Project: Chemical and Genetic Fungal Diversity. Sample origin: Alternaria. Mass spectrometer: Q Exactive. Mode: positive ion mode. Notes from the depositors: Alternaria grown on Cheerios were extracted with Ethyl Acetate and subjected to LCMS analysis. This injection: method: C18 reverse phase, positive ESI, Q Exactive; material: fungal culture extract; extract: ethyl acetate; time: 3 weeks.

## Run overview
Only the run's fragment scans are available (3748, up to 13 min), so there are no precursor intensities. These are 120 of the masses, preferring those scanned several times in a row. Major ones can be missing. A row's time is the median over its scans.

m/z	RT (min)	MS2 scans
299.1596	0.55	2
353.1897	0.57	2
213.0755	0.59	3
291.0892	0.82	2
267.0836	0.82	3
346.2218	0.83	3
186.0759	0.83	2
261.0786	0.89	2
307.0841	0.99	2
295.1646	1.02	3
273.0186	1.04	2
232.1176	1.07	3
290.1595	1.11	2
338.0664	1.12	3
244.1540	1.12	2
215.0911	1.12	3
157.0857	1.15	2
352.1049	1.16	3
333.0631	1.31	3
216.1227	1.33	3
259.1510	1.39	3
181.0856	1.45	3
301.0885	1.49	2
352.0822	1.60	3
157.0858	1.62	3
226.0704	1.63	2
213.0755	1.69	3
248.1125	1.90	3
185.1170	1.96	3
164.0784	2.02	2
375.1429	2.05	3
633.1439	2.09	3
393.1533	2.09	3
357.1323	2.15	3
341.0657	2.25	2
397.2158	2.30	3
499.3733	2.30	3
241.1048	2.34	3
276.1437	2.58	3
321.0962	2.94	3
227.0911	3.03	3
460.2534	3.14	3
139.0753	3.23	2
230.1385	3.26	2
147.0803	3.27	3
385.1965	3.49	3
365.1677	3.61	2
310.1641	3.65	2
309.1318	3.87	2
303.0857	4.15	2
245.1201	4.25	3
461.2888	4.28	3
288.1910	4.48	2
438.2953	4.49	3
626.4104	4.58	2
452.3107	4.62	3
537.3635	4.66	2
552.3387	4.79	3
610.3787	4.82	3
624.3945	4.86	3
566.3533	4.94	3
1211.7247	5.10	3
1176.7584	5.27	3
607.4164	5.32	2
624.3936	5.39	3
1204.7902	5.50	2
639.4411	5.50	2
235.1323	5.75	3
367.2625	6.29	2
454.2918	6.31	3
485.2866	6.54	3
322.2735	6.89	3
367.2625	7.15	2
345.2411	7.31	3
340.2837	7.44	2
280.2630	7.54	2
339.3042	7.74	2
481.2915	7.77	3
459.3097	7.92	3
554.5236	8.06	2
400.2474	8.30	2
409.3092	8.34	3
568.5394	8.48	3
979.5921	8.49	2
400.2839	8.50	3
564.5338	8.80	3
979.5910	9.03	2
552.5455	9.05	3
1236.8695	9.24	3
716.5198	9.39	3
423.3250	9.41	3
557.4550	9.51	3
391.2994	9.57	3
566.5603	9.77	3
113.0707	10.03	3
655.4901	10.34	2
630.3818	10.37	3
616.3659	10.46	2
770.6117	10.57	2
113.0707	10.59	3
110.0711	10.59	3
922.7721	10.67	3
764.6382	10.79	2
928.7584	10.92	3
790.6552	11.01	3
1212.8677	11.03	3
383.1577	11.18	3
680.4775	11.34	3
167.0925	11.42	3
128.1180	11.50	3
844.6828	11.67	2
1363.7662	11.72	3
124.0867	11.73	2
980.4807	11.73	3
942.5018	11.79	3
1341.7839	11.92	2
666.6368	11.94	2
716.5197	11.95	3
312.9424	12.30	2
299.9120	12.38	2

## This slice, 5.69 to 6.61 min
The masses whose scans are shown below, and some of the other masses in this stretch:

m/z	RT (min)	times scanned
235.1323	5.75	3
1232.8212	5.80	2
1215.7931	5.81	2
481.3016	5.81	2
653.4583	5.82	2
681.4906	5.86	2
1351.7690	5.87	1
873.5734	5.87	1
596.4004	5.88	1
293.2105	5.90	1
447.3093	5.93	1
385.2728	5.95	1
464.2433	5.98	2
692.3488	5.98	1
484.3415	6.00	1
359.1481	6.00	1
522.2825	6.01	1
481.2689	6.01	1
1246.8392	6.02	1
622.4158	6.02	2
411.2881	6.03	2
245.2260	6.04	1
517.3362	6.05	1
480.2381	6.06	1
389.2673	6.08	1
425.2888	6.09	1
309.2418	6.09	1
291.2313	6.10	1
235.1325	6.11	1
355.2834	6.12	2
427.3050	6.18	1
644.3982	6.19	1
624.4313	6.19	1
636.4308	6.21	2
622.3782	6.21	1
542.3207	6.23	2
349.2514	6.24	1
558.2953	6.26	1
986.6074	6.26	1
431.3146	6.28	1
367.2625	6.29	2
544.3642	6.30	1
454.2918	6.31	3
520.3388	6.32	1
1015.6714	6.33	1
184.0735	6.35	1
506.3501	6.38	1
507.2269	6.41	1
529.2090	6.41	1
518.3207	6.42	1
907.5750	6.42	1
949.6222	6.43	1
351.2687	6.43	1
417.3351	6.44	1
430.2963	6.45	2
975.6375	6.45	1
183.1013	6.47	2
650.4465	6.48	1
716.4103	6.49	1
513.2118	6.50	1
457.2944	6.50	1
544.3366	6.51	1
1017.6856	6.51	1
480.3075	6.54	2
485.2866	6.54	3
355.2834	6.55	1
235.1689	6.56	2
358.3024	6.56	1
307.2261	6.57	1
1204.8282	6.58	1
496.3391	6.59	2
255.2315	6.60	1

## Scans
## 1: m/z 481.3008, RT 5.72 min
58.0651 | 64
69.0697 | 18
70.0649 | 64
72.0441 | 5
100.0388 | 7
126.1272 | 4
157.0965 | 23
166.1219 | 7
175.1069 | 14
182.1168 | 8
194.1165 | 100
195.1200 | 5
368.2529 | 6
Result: Likely formula C24H40N4O6 ([M+H]+, ion C24H41N4O6+).
Assigned peaks:
m/z 368.2529 C19H34N3O4+
m/z 194.1165 C11H16NO2+
m/z 182.1168 C10H16NO2+
m/z 175.1069 C7H15N2O3+
m/z 166.1219 C10H16NO+
m/z 157.0965 C7H13N2O2+
m/z 126.1272 C8H16N+
m/z 100.0388 C4H6NO2+
m/z 72.0441 C3H6NO+
m/z 70.0649 C4H8N+
m/z 69.0697 C5H9+
m/z 58.0651 C3H8N+

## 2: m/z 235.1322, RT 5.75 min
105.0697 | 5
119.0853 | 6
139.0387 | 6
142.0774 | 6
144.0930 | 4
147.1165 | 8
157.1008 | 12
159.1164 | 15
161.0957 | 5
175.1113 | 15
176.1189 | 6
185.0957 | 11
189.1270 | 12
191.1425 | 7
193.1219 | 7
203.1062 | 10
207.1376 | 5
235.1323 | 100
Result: Composition C14H19O3+; not identified further.
Assigned peaks:
m/z 235.1323 precursor
m/z 207.1376 C13H19O2+
m/z 203.1062 C13H15O2+
m/z 193.1219 C12H17O2+
m/z 191.1425 C13H19O+
m/z 189.1270 C13H17O+
m/z 185.0957 C13H13O+
m/z 176.1189 C12H16O+•
m/z 175.1113 C12H15O+
m/z 161.0957 C11H13O+
m/z 159.1164 C12H15+
m/z 157.1008 C12H13+
m/z 147.1165 C11H15+
m/z 144.0930 C11H12+•
m/z 142.0774 C11H10+•
m/z 139.0387 C7H7O3+
m/z 119.0853 C9H11+
m/z 105.0697 C8H9+

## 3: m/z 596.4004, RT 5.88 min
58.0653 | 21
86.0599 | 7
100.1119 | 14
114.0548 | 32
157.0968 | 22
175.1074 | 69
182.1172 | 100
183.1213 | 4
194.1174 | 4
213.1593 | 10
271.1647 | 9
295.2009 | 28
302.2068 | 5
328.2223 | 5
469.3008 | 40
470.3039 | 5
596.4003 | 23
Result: Composition C30H54N5O7+; not identified further. Likely class: Peptidomimetics.
Assigned peaks:
m/z 596.4003 precursor
m/z 469.3008 C23H41N4O6+
m/z 328.2223 C16H30N3O4+
m/z 302.2068 C14H28N3O4+
m/z 295.2009 C16H27N2O3+
m/z 271.1647 C13H23N2O4+
m/z 213.1593 C11H21N2O2+
m/z 194.1174 C11H16NO2+
m/z 182.1172 C10H16NO2+
m/z 175.1074 C7H15N2O3+
m/z 157.0968 C7H13N2O2+
m/z 114.0548 C5H8NO2+
m/z 100.1119 C6H14N+
m/z 86.0599 C4H8NO+
m/z 58.0653 C3H8N+

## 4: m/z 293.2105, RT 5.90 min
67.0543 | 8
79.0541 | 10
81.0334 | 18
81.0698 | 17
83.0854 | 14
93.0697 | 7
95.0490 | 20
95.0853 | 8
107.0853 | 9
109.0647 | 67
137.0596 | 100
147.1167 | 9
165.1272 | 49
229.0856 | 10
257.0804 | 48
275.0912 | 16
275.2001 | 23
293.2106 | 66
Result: Composition C18H29O3+; not identified further. Possibly formed in the source.
Assigned peaks:
m/z 293.2106 precursor
m/z 275.2001 C18H27O2+
m/z 165.1272 C11H17O+
m/z 147.1167 C11H15+
m/z 137.0596 C8H9O2+
m/z 109.0647 C7H9O+
m/z 107.0853 C8H11+
m/z 95.0853 C7H11+
m/z 95.0490 C6H7O+
m/z 93.0697 C7H9+
m/z 83.0854 C6H11+
m/z 81.0698 C6H9+
m/z 81.0334 C5H5O+
m/z 79.0541 C6H7+
m/z 67.0543 C5H7+

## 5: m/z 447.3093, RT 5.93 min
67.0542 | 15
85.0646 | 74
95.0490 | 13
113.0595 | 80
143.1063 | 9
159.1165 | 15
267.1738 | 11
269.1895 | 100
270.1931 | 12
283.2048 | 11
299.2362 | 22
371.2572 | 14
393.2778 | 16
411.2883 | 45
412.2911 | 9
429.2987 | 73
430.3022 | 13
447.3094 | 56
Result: Composition C27H43O5+; not identified further.
Assigned peaks:
m/z 447.3094 precursor
m/z 429.2987 C27H41O4+
m/z 411.2883 C27H39O3+
m/z 393.2778 C27H37O2+
m/z 371.2572 C24H35O3+
m/z 299.2362 C21H31O+
m/z 283.2048 C20H27O+
m/z 269.1895 C19H25O+
m/z 159.1165 C12H15+
m/z 143.1063 C8H15O2+
m/z 113.0595 C6H9O2+
m/z 95.0490 C6H7O+
m/z 85.0646 C5H9O+
m/z 67.0542 C5H7+

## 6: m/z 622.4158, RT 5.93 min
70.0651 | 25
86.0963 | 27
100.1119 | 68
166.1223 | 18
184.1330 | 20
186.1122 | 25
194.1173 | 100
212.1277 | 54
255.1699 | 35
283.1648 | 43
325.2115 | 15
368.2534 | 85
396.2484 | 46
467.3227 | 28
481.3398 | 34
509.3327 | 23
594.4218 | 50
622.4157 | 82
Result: Likely formula C32H55N5O7 ([M+H]+, ion C32H56N5O7+).
Assigned peaks:
m/z 622.4157 precursor
m/z 594.4218 C31H56N5O6+
m/z 509.3327 C26H45N4O6+
m/z 481.3398 C27H47NO6+•
m/z 467.3227 C24H43N4O5+
m/z 396.2484 C20H34N3O5+
m/z 368.2534 C19H34N3O4+
m/z 325.2115 C17H29N2O4+
m/z 283.1648 C14H23N2O4+
m/z 255.1699 C13H23N2O3+
m/z 212.1277 C11H18NO3+
m/z 194.1173 C11H16NO2+
m/z 186.1122 C9H16NO3+
m/z 184.1330 C10H18NO2+
m/z 166.1223 C10H16NO+
m/z 100.1119 C6H14N+
m/z 86.0963 C5H12N+
m/z 70.0651 C4H8N+

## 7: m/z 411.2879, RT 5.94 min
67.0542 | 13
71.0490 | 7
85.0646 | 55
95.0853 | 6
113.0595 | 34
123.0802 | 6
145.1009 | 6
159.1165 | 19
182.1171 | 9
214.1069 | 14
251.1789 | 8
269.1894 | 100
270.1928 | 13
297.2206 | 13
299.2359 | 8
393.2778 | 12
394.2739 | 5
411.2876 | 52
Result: Ion formula probably C27H39O3+. This ion alone may not settle the call.
Assigned peaks:
m/z 411.2876 precursor
m/z 393.2778 C27H37O2+
m/z 299.2359 C21H31O+
m/z 297.2206 C21H29O+
m/z 269.1894 C19H25O+
m/z 251.1789 C19H23+
m/z 159.1165 C12H15+
m/z 145.1009 C11H13+
m/z 123.0802 C8H11O+
m/z 113.0595 C6H9O2+
m/z 95.0853 C7H11+
m/z 85.0646 C5H9O+
m/z 71.0490 C4H7O+
m/z 67.0542 C5H7+

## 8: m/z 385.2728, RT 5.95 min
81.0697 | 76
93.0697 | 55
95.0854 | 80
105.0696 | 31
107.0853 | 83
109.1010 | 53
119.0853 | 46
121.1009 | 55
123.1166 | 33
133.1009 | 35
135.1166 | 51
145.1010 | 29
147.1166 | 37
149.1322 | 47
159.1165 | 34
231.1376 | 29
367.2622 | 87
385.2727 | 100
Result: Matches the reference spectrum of terpestacin. Formula C25H38O4, ion [M+H-H2O]+, structure CC1=CCC2(C)C(=O)C(O)=C(C(C)CO)C2CC=C(C)C(O)CCC(C)=CCC1.
Assigned peaks:
m/z 385.2727 precursor
m/z 367.2622 C25H35O2+
m/z 231.1376 C15H19O2+
m/z 159.1165 C12H15+
m/z 149.1322 C11H17+
m/z 147.1166 C11H15+
m/z 145.1010 C11H13+
m/z 135.1166 C10H15+
m/z 133.1009 C10H13+
m/z 123.1166 C9H15+
m/z 121.1009 C9H13+
m/z 119.0853 C9H11+
m/z 109.1010 C8H13+
m/z 107.0853 C8H11+
m/z 105.0696 C8H9+
m/z 95.0854 C7H11+
m/z 93.0697 C7H9+
m/z 81.0697 C6H9+

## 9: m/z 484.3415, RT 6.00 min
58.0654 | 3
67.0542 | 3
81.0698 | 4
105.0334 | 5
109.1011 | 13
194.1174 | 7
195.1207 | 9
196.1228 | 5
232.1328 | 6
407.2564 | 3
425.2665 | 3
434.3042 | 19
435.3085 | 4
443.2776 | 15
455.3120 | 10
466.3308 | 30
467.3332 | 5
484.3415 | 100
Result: Likely formula C30H45NO4 ([M+H]+, ion C30H46NO4+).
Assigned peaks:
m/z 484.3415 precursor
m/z 466.3308 C30H44NO3+
m/z 434.3042 C29H40NO2+
m/z 425.2665 C27H37O4+
m/z 407.2564 C27H35O3+
m/z 232.1328 C14H18NO2+
m/z 194.1174 C11H16NO2+
m/z 109.1011 C8H13+
m/z 105.0334 C7H5O+
m/z 81.0698 C6H9+
m/z 67.0542 C5H7+
m/z 58.0654 C3H8N+

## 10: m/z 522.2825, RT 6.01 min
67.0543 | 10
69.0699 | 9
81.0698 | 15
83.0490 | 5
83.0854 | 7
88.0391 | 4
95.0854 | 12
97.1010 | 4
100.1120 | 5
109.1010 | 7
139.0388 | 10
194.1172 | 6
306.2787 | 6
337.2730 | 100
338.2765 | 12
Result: Composition C24H45NO9P+; not identified further. Likely class: Glycerophospholipids.
Assigned peaks:
m/z 337.2730 C21H37O3+
m/z 306.2787 C20H36NO+
m/z 194.1172 C11H16NO2+
m/z 139.0388 C7H7O3+
m/z 109.1010 C8H13+
m/z 100.1120 C6H14N+
m/z 97.1010 C7H13+
m/z 95.0854 C7H11+
m/z 88.0391 C3H6NO2+
m/z 83.0854 C6H11+
m/z 83.0490 C5H7O+
m/z 81.0698 C6H9+
m/z 69.0699 C5H9+
m/z 67.0543 C5H7+

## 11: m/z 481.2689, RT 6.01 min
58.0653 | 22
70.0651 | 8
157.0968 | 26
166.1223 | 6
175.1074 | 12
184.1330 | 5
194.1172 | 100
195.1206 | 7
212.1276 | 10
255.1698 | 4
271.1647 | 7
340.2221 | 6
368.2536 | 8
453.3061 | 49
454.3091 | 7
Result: Likely formula C28H33NO5 ([M+NH4]+, ion C28H37N2O5+).
Assigned peaks:
m/z 271.1647 C13H23N2O4+
m/z 255.1698 C13H23N2O3+
m/z 212.1276 C11H18NO3+
m/z 194.1172 C11H16NO2+
m/z 184.1330 C10H18NO2+
m/z 175.1074 C7H15N2O3+
m/z 166.1223 C10H16NO+
m/z 157.0968 C7H13N2O2+
m/z 70.0651 C4H8N+
m/z 58.0653 C3H8N+
Ranked candidates for C28H33NO5 [M+NH4]+:
0.15 CC1=CCC(=O)OC23C(=O)NC(Cc4ccccc4)C2C(C)C2(C)OC2C3C=CCC(C)C1=O
0.04 Arundisin F, CC1=CCOC(=O)OC23C(=O)NC(Cc4ccccc4)C2C(C)C(C)=CC3C=CCC(C)C1=O
0.81 something else

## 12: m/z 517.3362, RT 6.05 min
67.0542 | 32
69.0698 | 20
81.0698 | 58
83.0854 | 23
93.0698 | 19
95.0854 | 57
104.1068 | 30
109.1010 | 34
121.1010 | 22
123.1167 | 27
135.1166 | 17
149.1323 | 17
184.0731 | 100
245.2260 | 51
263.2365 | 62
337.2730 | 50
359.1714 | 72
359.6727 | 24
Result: Ion formula probably C26H50N2O6P+.
Assigned peaks:
m/z 359.1714 C16H28N2O5P+
m/z 337.2730 C21H37O3+
m/z 263.2365 C18H31O+
m/z 245.2260 C18H29+
m/z 184.0731 C5H15NO4P+
m/z 149.1323 C11H17+
m/z 135.1166 C10H15+
m/z 123.1167 C9H15+
m/z 121.1010 C9H13+
m/z 109.1010 C8H13+
m/z 104.1068 C5H14NO+
m/z 95.0854 C7H11+
m/z 93.0698 C7H9+
m/z 83.0854 C6H11+
m/z 81.0698 C6H9+
m/z 69.0698 C5H9+
m/z 67.0542 C5H7+

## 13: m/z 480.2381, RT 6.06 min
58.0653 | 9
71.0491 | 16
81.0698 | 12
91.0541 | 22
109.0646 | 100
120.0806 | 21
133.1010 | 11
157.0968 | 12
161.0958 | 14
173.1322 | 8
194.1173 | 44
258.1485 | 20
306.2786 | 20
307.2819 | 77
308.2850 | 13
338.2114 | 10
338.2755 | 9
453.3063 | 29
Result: Composition C28H34NO6+; not identified further.
Assigned peaks:
m/z 338.2114 C22H28NO2+
m/z 258.1485 C16H20NO2+
m/z 194.1173 C11H16NO2+
m/z 173.1322 C13H17+
m/z 161.0958 C11H13O+
m/z 133.1010 C10H13+
m/z 120.0806 C8H10N+
m/z 109.0646 C7H9O+
m/z 91.0541 C7H7+
m/z 81.0698 C6H9+
m/z 71.0491 C4H7O+
m/z 58.0653 C3H8N+
Ranked candidates:
0.10 CC1CC=CC2C3OC3(C)C(C)C3C(Cc4ccccc4)NC(=O)C23OC(=O)OCCC(C)(O)C1=O as [M+H-H2O]+
0.07 CC1C=COC(=O)OC23C(O)=NC(Cc4ccccc4)C2C(C)C2(C)OC2C3C=CCC(C)C1=O as [M+H]+
0.83 something else

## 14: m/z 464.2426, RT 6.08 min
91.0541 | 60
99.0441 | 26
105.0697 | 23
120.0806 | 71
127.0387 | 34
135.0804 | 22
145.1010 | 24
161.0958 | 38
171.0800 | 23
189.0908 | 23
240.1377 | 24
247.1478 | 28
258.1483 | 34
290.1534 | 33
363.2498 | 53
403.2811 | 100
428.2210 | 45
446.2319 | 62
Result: Ion formula probably C28H34NO5+. This ion alone may not settle the call.
Assigned peaks:
m/z 446.2319 C28H32NO4+
m/z 428.2210 C28H30NO3+
m/z 290.1534 C20H20NO+
m/z 258.1483 C16H20NO2+
m/z 247.1478 C19H19+
m/z 240.1377 C16H18NO+
m/z 189.0908 C12H13O2+
m/z 171.0800 C12H11O+
m/z 161.0958 C11H13O+
m/z 145.1010 C11H13+
m/z 135.0804 C9H11O+
m/z 127.0387 C6H7O3+
m/z 120.0806 C8H10N+
m/z 105.0697 C8H9+
m/z 99.0441 C5H7O2+
m/z 91.0541 C7H7+

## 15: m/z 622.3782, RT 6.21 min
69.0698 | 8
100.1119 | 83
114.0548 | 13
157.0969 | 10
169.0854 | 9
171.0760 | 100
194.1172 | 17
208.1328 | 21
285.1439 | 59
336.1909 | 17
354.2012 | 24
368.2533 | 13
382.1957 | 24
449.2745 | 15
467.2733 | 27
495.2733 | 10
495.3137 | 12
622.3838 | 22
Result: Likely formula C31H51N5O8 ([M+H]+, ion C31H52N5O8+).
Assigned peaks:
m/z 622.3838 precursor
m/z 449.2745 C23H37N4O5+
m/z 382.1957 C18H28N3O6+
m/z 368.2533 C19H34N3O4+
m/z 354.2012 C17H28N3O5+
m/z 336.1909 C17H26N3O4+
m/z 285.1439 C13H21N2O5+
m/z 208.1328 C12H18NO2+
m/z 194.1172 C11H16NO2+
m/z 171.0760 C7H11N2O3+
m/z 169.0854 C9H13O3+
m/z 157.0969 C7H13N2O2+
m/z 114.0548 C5H8NO2+
m/z 100.1119 C6H14N+
m/z 69.0698 C5H9+

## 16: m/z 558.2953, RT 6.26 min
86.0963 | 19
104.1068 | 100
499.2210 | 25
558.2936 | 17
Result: A weak lead: LPC 18:2, C26H50NO7P, [M+K]+.
Assigned peaks:
m/z 558.2936 precursor
m/z 499.2210 C23H41KO7P+
m/z 104.1068 C5H14NO+
m/z 86.0963 C5H12N+

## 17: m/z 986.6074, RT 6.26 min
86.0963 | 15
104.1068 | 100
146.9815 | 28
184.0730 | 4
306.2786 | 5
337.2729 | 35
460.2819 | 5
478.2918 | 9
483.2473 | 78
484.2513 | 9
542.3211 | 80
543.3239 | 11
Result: Small ions: 104.1068 C5H14NO+, 86.0963 C5H12N+.

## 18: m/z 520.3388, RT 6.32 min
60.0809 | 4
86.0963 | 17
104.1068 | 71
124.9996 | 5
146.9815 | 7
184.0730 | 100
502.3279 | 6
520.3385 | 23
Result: Elutes with scan 16, and the two masses fit one molecule, C26H50NO7P, as [M+K]+ there and [M+H]+ here. A weak lead: LPC 18:2, C26H50NO7P, [M+H]+.
Assigned peaks:
m/z 520.3385 precursor
m/z 502.3279 C26H49NO6P+
m/z 184.0730 C5H15NO4P+
m/z 124.9996 C2H6O4P+
m/z 104.1068 C5H14NO+
m/z 86.0963 C5H12N+
m/z 60.0809 C3H10N+

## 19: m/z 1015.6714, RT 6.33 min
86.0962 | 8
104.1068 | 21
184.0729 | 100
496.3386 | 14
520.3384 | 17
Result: Small ions: 104.1068 C5H14NO+, 86.0962 C5H12N+.

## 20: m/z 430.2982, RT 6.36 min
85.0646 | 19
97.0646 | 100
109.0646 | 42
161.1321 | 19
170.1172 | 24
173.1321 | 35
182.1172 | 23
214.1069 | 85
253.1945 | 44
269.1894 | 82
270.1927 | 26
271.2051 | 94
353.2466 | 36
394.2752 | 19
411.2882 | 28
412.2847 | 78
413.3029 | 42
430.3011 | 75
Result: Small ions: 173.1321 C13H17+, 170.1172 C9H16NO2+, 161.1321 C12H17+, 109.0646 C7H9O+, 97.0646 C6H9O+, 85.0646 C5H9O+. Candidate ion formulas, none certain: C23H44NO4S+ 0.36.

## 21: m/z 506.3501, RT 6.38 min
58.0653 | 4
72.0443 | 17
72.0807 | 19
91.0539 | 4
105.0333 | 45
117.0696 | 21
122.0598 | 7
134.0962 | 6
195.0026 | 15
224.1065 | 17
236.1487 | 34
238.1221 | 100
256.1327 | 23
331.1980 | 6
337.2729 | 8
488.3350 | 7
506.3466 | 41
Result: Level 4: C26H52NO6S+.
Assigned peaks:
m/z 506.3466 precursor
m/z 337.2729 C21H37O3+
m/z 236.1487 C10H22NO5+
m/z 134.0962 C9H12N+
m/z 122.0598 C7H8NO+
m/z 117.0696 C9H9+
m/z 105.0333 C7H5O+
m/z 91.0539 C7H7+
m/z 72.0807 C4H10N+
m/z 72.0443 C3H6NO+
m/z 58.0653 C3H8N+

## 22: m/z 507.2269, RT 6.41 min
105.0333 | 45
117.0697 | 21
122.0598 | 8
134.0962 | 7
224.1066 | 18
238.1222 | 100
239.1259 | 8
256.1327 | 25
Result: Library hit: Asperphenamate; C32H30N2O4; [M+H]+; O=C(NC(COC(=O)C(Cc1ccccc1)NC(=O)c1ccccc1)Cc1ccccc1)c1ccccc1.
Assigned peaks:
m/z 256.1327 C16H18NO2+
m/z 238.1222 C16H16NO+ (*CC(Cc1ccccc1)NC(=O)c1ccccc1)
m/z 224.1066 C15H14NO+ (*C(Cc1ccccc1)NC(=O)c1ccccc1)
m/z 134.0962 C9H12N+
m/z 122.0598 C7H8NO+ (*NC(=O)c1ccccc1)
m/z 117.0697 C9H9+
m/z 105.0333 C7H5O+ benzoyl

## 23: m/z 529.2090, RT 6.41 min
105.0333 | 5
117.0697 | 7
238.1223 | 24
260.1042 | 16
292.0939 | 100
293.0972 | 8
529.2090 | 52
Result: Appears at about the same time as scan 22, and the two masses fit one molecule, C32H30N2O4, as [M+H]+ there and [M+Na]+ here. Asperphenamate, C32H30N2O4, [M+Na]+, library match (level 2). SMILES O=C(NC(COC(=O)C(Cc1ccccc1)NC(=O)c1ccccc1)Cc1ccccc1)c1ccccc1.
Assigned peaks:
m/z 529.2090 precursor
m/z 292.0939 C16H15NNaO3+
m/z 260.1042 C16H15NNaO+
m/z 238.1223 C16H16NO+ (*CC(Cc1ccccc1)NC(=O)c1ccccc1)
m/z 117.0697 C9H9+
m/z 105.0333 C7H5O+ benzoyl

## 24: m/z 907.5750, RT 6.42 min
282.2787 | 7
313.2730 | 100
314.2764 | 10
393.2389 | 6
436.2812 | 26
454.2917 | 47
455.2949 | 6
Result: Composition C42H89N2O14P2+; not identified further.
Assigned peaks:
m/z 454.2917 C21H45NO7P+
m/z 436.2812 C21H43NO6P+
m/z 313.2730 C19H37O3+
m/z 282.2787 C18H36NO+

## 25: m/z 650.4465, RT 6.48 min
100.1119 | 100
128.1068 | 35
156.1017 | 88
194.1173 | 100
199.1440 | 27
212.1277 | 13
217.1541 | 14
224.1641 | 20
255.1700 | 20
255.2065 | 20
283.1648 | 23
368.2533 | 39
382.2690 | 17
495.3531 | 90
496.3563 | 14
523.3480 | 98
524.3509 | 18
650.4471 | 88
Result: Likely formula C34H59N5O7 ([M+H]+, ion C34H60N5O7+). Likely class: Peptidomimetics.
Assigned peaks:
m/z 650.4471 precursor
m/z 523.3480 C27H47N4O6+
m/z 495.3531 C26H47N4O5+
m/z 382.2690 C20H36N3O4+
m/z 368.2533 C19H34N3O4+
m/z 283.1648 C14H23N2O4+
m/z 255.2065 C14H27N2O2+
m/z 255.1700 C13H23N2O3+
m/z 224.1641 C13H22NO2+
m/z 217.1541 C10H21N2O3+
m/z 212.1277 C11H18NO3+
m/z 199.1440 C10H19N2O2+
m/z 194.1173 C11H16NO2+
m/z 156.1017 C8H14NO2+
m/z 128.1068 C7H14NO+
m/z 100.1119 C6H14N+

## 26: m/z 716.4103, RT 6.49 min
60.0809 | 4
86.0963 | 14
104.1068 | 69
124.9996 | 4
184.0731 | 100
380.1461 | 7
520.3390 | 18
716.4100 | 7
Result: Small ions: 104.1068 C5H14NO+, 86.0963 C5H12N+. Candidate ion formulas, none certain: C38H58N3O10+ 0.13.

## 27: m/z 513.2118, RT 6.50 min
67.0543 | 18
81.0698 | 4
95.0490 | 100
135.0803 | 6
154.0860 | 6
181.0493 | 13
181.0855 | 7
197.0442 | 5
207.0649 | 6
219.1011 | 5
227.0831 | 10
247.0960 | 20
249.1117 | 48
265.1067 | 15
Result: Composition C28H33O9+; not identified further.
Assigned peaks:
m/z 265.1067 C14H17O5+
m/z 249.1117 C14H17O4+
m/z 247.0960 C14H15O4+
m/z 219.1011 C13H15O3+
m/z 207.0649 C11H11O4+
m/z 197.0442 C9H9O5+
m/z 181.0855 C10H13O3+
m/z 181.0493 C9H9O4+
m/z 135.0803 C9H11O+
m/z 95.0490 C6H7O+
m/z 81.0698 C6H9+
m/z 67.0543 C5H7+

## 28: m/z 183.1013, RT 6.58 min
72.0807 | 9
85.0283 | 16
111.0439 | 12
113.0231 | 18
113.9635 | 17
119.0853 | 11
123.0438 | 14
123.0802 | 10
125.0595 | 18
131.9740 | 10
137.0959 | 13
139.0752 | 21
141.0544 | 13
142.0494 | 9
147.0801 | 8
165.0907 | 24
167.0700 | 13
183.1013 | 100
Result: Mass differences fit H2O to 165.0907, C3H6 to 141.0544, CH2O2 to 137.0959, CH2O2 + H2O to 119.0853. Small ions: 141.0544 C7H9O3+, 139.0752 C8H11O2+, 137.0959 C9H13O+, 125.0595 C7H9O2+, 123.0802 C8H11O+, 123.0438 C7H7O2+, 119.0853 C9H11+, 113.0231 C5H5O3+, 111.0439 C6H7O2+, 85.0283 C4H5O2+, 72.0807 C4H10N+.

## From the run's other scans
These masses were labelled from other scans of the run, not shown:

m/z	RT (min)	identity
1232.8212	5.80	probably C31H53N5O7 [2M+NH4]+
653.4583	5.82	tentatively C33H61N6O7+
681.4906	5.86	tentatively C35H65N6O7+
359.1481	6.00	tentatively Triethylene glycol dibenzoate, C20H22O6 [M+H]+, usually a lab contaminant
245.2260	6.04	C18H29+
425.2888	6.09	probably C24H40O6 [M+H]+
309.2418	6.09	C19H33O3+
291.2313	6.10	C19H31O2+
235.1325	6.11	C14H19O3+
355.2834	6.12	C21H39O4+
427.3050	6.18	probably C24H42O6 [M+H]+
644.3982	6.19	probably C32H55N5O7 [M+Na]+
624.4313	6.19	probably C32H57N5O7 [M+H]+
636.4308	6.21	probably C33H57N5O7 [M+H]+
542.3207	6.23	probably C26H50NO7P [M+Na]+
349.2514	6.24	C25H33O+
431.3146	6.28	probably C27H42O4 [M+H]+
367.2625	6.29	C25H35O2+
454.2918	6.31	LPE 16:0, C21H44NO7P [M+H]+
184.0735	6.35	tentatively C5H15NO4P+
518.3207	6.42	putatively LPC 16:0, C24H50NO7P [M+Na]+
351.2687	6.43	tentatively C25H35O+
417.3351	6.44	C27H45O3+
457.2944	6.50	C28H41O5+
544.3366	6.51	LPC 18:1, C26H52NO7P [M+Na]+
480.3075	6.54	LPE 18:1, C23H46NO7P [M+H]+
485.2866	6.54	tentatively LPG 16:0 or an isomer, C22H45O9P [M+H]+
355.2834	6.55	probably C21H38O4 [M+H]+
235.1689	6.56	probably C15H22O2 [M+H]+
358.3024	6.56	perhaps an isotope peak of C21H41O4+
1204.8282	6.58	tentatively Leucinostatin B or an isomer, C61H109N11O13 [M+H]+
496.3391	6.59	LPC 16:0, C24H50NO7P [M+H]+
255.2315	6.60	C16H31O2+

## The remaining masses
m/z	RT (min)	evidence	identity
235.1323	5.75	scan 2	C14H19O3+
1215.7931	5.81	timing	probably [2M+H]+ of the molecule that gives 1232.8212 (C31H53N5O7)
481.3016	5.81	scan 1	probably C24H40N4O6 [M+H]+
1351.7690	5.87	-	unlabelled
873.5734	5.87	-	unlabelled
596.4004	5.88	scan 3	C30H54N5O7+
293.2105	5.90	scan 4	C18H29O3+
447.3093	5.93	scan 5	C27H43O5+
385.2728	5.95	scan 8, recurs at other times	putatively terpestacin, C25H38O4 [M+H-H2O]+ (perhaps background, or a peak's tail)
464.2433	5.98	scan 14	tentatively C28H34NO5+
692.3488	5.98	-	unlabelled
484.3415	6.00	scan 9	probably C30H45NO4 [M+H]+
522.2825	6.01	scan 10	C24H45NO9P+
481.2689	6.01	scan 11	probably C28H33NO5 [M+NH4]+
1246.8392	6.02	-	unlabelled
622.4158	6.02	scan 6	probably C32H55N5O7 [M+H]+
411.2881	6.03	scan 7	tentatively C27H39O3+
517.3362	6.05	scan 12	tentatively C26H50N2O6P+
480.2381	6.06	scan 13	C28H34NO6+
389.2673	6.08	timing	probably [M+H-2H2O]+ of the molecule that gives 425.2888 (C24H40O6)
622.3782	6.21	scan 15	probably C31H51N5O8 [M+H]+
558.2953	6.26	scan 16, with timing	probably [M+K]+ of the molecule that gives 520.3388 (tentatively LPC 18:2)
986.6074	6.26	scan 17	unlabelled
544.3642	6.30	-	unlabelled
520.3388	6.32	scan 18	tentatively LPC 18:2, C26H50NO7P [M+H]+
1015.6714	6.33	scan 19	unlabelled
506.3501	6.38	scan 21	C26H52NO6S+
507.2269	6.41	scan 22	putatively Asperphenamate, C32H30N2O4 [M+H]+
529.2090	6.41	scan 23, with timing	probably [M+Na]+ of the molecule that gives 507.2269 (putatively Asperphenamate)
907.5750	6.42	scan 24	C42H89N2O14P2+
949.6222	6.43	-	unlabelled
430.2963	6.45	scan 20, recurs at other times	unlabelled (perhaps background, or a peak's tail)
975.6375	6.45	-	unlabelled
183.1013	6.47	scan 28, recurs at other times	unlabelled (perhaps background, or a peak's tail)
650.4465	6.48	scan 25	probably C34H59N5O7 [M+H]+
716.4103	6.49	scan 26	unlabelled
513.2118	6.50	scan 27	C28H33O9+
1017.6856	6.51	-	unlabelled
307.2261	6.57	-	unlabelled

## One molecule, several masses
- At 5.80 min, 2 masses probably come from one molecule, C31H53N5O7: 1232.8212 [2M+NH4]+ and 1215.7931 [2M+H]+.
- At 6.09 min, 2 masses probably come from one molecule, C24H40O6: 425.2888 [M+H]+ and 389.2673 [M+H-2H2O]+.
- At 6.32 min, 2 masses probably come from one molecule, tentatively LPC 18:2 (C26H50NO7P): 520.3388 [M+H]+ and 558.2953 [M+K]+.
- At 6.41 min, 2 masses probably come from one molecule, putatively Asperphenamate (C32H30N2O4): 507.2269 [M+H]+ and 529.2090 [M+Na]+.